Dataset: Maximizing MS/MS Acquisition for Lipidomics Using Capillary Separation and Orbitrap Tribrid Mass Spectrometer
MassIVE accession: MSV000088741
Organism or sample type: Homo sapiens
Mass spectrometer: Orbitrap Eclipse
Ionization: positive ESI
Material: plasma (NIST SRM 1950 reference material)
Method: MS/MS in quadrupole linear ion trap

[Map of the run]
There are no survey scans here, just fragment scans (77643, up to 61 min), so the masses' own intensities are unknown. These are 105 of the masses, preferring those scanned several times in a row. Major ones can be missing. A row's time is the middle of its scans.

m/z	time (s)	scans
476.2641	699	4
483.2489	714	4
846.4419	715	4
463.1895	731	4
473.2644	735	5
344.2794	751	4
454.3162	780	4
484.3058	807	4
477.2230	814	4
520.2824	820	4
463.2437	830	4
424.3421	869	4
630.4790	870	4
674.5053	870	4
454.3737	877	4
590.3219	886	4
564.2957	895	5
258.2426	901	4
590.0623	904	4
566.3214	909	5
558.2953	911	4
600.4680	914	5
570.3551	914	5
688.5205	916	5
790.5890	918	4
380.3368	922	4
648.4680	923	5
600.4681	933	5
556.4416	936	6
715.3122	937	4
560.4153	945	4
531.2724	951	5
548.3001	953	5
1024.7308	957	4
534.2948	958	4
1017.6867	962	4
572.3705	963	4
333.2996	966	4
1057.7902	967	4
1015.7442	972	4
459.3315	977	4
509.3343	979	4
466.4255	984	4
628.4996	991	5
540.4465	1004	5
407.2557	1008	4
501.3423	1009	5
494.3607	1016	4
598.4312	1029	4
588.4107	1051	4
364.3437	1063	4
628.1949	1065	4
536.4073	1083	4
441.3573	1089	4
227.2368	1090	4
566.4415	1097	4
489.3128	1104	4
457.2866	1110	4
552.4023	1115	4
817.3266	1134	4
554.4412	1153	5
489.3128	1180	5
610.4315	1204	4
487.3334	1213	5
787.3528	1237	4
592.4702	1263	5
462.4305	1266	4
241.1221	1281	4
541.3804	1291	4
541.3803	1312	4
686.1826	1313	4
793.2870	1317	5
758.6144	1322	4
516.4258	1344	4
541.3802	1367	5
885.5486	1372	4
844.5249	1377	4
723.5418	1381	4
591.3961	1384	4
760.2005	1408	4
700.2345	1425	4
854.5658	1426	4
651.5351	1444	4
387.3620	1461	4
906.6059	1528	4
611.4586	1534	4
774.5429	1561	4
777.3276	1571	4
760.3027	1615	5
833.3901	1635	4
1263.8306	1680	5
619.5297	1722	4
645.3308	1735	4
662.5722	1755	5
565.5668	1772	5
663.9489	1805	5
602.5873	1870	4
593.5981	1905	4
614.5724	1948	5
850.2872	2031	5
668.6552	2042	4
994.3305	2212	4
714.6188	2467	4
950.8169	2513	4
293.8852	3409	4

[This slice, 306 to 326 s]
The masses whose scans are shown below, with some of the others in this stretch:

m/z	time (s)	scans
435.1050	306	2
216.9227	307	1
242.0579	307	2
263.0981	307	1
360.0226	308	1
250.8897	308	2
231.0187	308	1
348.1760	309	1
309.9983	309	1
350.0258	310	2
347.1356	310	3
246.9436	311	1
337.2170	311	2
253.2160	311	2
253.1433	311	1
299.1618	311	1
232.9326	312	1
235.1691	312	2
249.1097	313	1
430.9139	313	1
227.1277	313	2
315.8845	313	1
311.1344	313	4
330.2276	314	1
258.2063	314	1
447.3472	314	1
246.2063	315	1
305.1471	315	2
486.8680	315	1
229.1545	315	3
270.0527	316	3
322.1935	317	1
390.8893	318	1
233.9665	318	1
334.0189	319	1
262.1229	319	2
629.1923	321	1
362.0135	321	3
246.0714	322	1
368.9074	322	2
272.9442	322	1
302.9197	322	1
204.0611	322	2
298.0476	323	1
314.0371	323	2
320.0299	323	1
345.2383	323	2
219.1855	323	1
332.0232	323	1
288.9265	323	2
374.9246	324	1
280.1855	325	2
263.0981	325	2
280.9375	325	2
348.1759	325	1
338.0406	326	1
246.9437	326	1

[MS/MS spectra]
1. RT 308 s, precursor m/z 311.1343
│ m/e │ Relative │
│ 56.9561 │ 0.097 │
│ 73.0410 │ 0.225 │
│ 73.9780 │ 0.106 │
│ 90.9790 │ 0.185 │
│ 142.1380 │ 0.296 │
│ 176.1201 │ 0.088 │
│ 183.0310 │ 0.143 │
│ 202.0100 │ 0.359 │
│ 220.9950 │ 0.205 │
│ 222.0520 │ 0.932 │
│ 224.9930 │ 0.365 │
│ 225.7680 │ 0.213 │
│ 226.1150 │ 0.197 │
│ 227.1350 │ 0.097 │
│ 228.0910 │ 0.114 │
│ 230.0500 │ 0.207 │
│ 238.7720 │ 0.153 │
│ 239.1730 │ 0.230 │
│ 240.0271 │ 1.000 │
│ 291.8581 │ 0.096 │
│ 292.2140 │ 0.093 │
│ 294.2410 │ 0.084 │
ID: Likely siloxane background ion. A better scan would help confirm this.

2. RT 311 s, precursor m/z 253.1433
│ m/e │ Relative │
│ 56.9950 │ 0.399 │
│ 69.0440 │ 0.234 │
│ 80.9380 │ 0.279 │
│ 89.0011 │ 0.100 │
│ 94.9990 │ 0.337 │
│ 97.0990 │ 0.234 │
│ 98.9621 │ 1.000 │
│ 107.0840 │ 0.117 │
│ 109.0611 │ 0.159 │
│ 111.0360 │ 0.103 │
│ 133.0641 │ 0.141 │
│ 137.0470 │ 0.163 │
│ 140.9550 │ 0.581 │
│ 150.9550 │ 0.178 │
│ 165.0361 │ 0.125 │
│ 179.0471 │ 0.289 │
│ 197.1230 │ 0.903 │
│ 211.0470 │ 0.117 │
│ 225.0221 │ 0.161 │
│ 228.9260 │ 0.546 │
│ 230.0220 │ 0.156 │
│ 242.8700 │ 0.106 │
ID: Losses from the precursor: C6H10O4 to 107.0840.

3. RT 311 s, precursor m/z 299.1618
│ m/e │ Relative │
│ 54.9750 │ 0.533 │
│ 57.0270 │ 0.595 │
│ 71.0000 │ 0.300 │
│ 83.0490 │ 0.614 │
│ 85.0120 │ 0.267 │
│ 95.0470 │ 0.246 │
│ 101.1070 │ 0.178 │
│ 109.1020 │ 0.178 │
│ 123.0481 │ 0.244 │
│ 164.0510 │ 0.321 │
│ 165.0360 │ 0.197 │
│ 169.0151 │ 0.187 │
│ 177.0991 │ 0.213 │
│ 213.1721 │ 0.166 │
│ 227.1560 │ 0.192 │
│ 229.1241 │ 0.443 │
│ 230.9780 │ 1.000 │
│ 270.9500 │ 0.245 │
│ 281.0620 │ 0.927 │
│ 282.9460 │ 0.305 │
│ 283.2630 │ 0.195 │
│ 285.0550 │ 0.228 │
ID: Not annotated.

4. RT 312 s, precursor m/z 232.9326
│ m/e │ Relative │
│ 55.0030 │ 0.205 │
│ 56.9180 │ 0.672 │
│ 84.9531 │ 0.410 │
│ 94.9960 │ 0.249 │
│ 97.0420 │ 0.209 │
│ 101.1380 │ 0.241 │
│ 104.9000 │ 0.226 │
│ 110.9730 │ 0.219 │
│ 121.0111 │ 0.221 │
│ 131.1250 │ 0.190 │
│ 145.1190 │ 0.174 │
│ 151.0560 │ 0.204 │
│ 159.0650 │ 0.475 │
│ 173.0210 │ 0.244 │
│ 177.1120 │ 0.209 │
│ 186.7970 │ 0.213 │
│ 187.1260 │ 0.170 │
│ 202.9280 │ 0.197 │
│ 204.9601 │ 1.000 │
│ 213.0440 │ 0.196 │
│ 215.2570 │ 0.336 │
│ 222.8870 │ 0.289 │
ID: Unassigned.

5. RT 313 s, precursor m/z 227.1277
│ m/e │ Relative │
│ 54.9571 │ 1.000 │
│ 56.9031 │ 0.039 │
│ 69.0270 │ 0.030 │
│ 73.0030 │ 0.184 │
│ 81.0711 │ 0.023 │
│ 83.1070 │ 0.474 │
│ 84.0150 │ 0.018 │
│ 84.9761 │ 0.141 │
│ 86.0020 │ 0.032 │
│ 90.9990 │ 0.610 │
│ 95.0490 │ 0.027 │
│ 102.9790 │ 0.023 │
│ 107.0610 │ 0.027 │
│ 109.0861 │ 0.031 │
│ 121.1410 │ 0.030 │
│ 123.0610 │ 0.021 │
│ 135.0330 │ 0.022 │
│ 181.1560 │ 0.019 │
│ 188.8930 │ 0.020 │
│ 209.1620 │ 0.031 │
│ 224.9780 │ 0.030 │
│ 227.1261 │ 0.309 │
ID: Composition C12H19O4+; not identified further. A better scan would help confirm this. Much of the strong signal is not assigned to this ion.

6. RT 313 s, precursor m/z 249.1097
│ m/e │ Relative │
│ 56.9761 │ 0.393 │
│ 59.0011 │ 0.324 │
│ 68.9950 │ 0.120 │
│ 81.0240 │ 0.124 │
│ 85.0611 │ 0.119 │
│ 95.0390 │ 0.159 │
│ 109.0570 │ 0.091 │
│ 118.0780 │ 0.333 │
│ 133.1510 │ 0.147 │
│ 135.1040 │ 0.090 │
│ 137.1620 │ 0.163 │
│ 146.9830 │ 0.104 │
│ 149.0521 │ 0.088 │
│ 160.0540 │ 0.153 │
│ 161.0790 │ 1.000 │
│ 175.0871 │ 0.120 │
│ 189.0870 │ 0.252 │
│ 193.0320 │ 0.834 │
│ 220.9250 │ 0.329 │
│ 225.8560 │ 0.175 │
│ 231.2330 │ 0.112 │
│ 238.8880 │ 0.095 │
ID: Best ion formula, uncertain: C12H18NaO4+. Another ion of the same compound would help confirm this.

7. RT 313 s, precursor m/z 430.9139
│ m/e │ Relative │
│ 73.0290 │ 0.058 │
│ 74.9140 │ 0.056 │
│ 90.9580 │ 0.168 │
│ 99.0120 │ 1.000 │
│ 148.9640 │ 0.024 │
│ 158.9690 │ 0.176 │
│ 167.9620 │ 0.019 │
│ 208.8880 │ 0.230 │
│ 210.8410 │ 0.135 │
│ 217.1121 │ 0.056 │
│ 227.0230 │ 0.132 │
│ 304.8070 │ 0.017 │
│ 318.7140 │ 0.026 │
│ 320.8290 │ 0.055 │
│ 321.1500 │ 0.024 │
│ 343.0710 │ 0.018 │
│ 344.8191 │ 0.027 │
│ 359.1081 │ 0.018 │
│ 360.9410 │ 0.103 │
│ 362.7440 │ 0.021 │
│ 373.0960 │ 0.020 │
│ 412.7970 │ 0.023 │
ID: Likely salt cluster ion. A better scan would help confirm this.

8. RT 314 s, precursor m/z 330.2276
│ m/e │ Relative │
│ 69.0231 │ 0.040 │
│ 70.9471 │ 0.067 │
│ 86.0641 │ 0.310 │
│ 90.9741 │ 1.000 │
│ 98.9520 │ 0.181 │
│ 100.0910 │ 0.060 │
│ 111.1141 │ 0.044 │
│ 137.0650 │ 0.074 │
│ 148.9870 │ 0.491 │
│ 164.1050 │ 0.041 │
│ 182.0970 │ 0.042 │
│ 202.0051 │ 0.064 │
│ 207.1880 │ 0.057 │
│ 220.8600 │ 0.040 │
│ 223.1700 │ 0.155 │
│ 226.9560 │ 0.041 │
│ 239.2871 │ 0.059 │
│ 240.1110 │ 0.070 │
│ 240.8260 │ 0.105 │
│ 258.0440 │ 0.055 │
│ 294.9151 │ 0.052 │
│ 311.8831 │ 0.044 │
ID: Best ion formula, uncertain: C17H32NO5+. Much of the strong signal is not assigned to this ion.

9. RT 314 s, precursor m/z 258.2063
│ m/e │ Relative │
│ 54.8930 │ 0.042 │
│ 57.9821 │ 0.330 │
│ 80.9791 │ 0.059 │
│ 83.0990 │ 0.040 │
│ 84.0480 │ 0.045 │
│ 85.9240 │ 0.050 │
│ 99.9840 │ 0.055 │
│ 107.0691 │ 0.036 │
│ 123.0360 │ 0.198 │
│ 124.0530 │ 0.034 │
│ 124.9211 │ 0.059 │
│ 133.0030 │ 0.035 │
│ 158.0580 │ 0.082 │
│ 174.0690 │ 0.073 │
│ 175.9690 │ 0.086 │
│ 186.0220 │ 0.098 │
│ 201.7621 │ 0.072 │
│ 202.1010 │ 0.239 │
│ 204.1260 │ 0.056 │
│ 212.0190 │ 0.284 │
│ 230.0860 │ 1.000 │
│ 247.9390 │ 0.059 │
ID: Best ion formula, uncertain: C14H28NO3+. Much of the strong signal is not assigned to this ion.

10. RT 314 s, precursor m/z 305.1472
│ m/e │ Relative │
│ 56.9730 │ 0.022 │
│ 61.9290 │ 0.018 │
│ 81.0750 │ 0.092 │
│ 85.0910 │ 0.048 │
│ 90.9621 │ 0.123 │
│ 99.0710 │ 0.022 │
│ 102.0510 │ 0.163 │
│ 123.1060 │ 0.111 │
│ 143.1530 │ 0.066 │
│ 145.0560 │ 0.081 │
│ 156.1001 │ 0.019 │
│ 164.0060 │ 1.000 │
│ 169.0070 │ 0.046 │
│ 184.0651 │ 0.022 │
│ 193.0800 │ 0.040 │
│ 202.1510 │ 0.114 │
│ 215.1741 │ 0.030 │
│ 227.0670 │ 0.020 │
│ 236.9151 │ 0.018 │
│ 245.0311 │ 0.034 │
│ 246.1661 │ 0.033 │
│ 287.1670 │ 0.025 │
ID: Composition C14H22N2NaO4+; not identified further. A better scan would help confirm this. Much of the strong signal is not assigned to this ion.

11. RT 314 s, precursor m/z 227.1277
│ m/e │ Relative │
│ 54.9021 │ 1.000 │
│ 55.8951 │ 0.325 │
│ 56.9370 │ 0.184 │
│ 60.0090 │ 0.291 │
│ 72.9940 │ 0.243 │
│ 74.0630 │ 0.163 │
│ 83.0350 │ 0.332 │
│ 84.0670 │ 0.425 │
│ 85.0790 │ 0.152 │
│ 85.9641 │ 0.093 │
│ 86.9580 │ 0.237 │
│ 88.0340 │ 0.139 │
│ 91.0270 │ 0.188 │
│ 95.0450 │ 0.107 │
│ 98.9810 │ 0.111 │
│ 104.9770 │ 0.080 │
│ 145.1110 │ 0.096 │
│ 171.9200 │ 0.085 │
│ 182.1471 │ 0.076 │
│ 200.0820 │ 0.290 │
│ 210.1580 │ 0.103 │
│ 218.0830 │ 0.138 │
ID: Composition C12H19O4+; not identified further. A better scan would help confirm this. Much of the strong signal is not assigned to this ion.

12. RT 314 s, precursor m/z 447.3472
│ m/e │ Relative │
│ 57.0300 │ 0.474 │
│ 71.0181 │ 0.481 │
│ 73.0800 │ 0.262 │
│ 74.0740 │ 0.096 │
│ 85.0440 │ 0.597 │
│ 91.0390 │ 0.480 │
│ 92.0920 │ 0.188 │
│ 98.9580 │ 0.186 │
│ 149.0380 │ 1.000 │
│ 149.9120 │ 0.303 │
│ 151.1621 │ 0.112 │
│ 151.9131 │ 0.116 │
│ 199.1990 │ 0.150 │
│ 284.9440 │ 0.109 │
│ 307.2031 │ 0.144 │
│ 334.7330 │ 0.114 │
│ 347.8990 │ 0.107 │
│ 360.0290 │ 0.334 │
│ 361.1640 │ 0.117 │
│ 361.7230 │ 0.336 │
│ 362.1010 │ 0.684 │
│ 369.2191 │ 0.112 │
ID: Best ion formula, uncertain: C28H47O4+. Much of the strong signal is not assigned to this ion.

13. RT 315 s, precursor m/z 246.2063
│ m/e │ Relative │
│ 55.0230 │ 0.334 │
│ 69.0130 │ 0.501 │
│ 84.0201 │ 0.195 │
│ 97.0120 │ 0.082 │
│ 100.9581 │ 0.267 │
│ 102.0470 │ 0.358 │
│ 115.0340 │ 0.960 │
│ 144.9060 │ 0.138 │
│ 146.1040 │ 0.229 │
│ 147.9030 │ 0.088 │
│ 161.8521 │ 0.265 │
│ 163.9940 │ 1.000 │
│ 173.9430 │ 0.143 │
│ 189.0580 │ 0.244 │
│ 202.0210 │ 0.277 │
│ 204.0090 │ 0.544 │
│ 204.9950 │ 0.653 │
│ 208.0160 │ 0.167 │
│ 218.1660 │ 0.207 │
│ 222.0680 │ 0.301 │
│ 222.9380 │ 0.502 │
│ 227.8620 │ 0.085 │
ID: Best ion formula, uncertain: C13H28NO3+. Much of the strong signal is not assigned to this ion.

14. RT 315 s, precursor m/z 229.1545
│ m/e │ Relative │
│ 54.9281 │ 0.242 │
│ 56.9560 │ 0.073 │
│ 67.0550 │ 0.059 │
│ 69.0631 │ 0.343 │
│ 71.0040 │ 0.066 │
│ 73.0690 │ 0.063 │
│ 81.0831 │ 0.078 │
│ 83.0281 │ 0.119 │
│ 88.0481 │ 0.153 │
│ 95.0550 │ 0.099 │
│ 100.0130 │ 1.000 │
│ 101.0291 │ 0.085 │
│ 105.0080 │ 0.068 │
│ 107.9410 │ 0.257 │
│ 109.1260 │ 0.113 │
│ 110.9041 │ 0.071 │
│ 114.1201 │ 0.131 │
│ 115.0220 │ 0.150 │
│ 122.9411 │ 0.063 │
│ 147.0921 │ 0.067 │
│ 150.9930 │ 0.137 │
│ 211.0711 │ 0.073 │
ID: Best ion formula, uncertain: C11H21N2O3+. A better scan would help confirm this. Much of the strong signal is not assigned to this ion.

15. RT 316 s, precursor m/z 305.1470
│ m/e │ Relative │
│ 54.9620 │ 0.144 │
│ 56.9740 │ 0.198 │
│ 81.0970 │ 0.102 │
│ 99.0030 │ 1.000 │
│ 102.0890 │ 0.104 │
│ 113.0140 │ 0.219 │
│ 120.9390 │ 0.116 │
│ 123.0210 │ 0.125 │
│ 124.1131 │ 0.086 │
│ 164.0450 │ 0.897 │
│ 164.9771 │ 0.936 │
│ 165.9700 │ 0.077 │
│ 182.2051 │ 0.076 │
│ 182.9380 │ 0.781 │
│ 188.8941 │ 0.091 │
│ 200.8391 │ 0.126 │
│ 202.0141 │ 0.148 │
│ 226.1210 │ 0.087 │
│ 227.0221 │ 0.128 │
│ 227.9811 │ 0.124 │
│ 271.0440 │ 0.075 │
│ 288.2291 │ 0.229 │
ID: Composition C14H22N2NaO4+; not identified further. A better scan would help confirm this. Much of the strong signal is not assigned to this ion.

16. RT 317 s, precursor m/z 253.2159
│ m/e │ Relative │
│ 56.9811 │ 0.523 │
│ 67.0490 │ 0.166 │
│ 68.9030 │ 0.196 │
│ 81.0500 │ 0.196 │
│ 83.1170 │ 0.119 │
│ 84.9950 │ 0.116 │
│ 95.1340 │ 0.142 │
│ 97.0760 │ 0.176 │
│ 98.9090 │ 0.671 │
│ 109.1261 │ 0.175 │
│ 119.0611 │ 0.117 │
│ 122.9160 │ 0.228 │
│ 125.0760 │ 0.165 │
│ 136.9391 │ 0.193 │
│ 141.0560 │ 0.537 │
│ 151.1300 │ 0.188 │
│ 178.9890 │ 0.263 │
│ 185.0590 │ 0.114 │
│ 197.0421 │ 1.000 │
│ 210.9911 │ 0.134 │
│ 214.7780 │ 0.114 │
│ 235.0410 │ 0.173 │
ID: Unassigned.

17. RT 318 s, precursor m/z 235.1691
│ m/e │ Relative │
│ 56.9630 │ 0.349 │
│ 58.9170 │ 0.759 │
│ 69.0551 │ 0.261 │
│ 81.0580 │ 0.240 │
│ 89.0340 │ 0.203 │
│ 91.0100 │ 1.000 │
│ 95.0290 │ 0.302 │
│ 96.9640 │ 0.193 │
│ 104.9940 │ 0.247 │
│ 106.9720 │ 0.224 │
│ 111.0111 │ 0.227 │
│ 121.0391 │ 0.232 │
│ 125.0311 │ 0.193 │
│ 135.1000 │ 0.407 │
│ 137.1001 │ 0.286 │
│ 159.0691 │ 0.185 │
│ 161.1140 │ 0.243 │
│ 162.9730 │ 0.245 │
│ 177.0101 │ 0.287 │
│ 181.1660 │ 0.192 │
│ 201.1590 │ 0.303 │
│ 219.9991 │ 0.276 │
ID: Best ion formula, uncertain: C15H23O2+. Much of the strong signal is not assigned to this ion.

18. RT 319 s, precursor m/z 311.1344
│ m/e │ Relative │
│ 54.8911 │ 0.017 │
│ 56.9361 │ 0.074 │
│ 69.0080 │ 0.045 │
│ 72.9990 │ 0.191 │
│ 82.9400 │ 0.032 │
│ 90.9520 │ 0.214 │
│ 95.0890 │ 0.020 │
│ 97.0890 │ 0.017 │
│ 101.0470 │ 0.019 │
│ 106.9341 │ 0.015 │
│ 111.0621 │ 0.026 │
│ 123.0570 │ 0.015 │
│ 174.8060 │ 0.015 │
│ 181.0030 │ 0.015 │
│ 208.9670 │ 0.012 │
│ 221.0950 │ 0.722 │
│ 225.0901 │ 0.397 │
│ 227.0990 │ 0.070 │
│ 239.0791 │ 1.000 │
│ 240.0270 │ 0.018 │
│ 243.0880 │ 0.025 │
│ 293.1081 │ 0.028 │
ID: Likely siloxane background ion. A better scan would help confirm this.

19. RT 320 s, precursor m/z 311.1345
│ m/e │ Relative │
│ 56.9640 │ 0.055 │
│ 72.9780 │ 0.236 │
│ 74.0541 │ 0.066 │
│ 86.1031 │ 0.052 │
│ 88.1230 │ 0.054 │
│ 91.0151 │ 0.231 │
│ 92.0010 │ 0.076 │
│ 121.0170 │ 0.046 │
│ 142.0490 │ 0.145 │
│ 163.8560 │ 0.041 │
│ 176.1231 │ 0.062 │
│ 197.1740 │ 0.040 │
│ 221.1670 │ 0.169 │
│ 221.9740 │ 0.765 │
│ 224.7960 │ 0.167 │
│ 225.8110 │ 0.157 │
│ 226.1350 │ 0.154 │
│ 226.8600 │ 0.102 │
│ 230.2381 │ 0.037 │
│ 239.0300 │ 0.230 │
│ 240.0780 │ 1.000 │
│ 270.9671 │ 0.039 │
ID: Likely siloxane background ion. A better scan would help confirm this.

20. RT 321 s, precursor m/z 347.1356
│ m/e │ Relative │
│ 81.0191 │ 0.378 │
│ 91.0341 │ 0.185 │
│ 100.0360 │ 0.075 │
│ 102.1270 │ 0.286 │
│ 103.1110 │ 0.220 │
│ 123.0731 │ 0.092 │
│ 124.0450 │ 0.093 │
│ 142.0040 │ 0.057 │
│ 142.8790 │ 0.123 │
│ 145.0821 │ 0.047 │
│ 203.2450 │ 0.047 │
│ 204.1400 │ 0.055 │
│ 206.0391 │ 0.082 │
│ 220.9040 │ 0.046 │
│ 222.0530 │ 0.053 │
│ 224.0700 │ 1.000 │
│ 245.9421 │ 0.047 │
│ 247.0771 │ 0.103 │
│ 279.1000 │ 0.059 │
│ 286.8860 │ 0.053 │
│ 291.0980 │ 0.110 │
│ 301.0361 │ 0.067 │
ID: No annotation.

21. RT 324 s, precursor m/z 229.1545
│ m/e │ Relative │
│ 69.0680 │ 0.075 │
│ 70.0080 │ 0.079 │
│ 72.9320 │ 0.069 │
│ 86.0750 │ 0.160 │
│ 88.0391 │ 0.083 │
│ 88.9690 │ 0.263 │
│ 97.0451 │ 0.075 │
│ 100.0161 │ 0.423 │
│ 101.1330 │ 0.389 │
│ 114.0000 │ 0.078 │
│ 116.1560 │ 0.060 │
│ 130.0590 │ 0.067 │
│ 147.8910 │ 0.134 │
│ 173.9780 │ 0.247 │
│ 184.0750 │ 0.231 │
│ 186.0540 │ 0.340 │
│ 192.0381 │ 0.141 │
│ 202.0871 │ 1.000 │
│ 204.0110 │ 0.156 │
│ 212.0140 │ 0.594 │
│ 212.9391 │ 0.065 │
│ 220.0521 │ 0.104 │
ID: Best ion formula, uncertain: C11H21N2O3+. A better scan would help confirm this. Much of the strong signal is not assigned to this ion.

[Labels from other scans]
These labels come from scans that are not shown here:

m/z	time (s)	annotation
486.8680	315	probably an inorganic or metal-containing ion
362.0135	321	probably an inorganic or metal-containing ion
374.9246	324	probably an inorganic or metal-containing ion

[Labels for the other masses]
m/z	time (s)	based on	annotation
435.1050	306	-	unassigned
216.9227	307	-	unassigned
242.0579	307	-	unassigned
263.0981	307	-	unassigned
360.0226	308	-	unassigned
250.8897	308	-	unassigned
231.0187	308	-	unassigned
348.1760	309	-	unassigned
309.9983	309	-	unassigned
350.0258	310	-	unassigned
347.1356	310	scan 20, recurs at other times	unassigned (perhaps background, or a peak's tail)
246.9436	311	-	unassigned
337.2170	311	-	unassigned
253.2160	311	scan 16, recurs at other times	unassigned (perhaps background, or a peak's tail)
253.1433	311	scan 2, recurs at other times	unassigned (perhaps background, or a peak's tail)
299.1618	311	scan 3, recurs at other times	unassigned (perhaps background, or a peak's tail)
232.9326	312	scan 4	unassigned
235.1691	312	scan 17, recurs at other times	tentatively C15H23O2+ (the spectrum may be mixed) (perhaps background, or a peak's tail)
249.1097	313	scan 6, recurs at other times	tentatively C12H18NaO4+ (perhaps background, or a peak's tail)
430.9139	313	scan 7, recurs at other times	probably a salt cluster ion (perhaps background, or a peak's tail)
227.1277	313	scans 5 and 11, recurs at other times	probably C12H19O4+ (the spectrum may be mixed) (perhaps background, or a peak's tail)
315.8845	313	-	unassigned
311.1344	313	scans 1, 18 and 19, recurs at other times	probably a siloxane background ion (perhaps background, or a peak's tail)
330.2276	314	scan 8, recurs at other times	tentatively C17H32NO5+ (the spectrum may be mixed) (perhaps background, or a peak's tail)
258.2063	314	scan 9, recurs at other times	tentatively C14H28NO3+ (the spectrum may be mixed) (perhaps background, or a peak's tail)
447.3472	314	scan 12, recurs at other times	tentatively C28H47O4+ (the spectrum may be mixed) (perhaps background, or a peak's tail)
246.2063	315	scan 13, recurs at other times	tentatively C13H28NO3+ (the spectrum may be mixed) (perhaps background, or a peak's tail)
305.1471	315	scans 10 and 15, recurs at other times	probably C14H22N2NaO4+ (the spectrum may be mixed) (perhaps background, or a peak's tail)
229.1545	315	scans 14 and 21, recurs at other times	tentatively C11H21N2O3+ (the spectrum may be mixed) (perhaps background, or a peak's tail)
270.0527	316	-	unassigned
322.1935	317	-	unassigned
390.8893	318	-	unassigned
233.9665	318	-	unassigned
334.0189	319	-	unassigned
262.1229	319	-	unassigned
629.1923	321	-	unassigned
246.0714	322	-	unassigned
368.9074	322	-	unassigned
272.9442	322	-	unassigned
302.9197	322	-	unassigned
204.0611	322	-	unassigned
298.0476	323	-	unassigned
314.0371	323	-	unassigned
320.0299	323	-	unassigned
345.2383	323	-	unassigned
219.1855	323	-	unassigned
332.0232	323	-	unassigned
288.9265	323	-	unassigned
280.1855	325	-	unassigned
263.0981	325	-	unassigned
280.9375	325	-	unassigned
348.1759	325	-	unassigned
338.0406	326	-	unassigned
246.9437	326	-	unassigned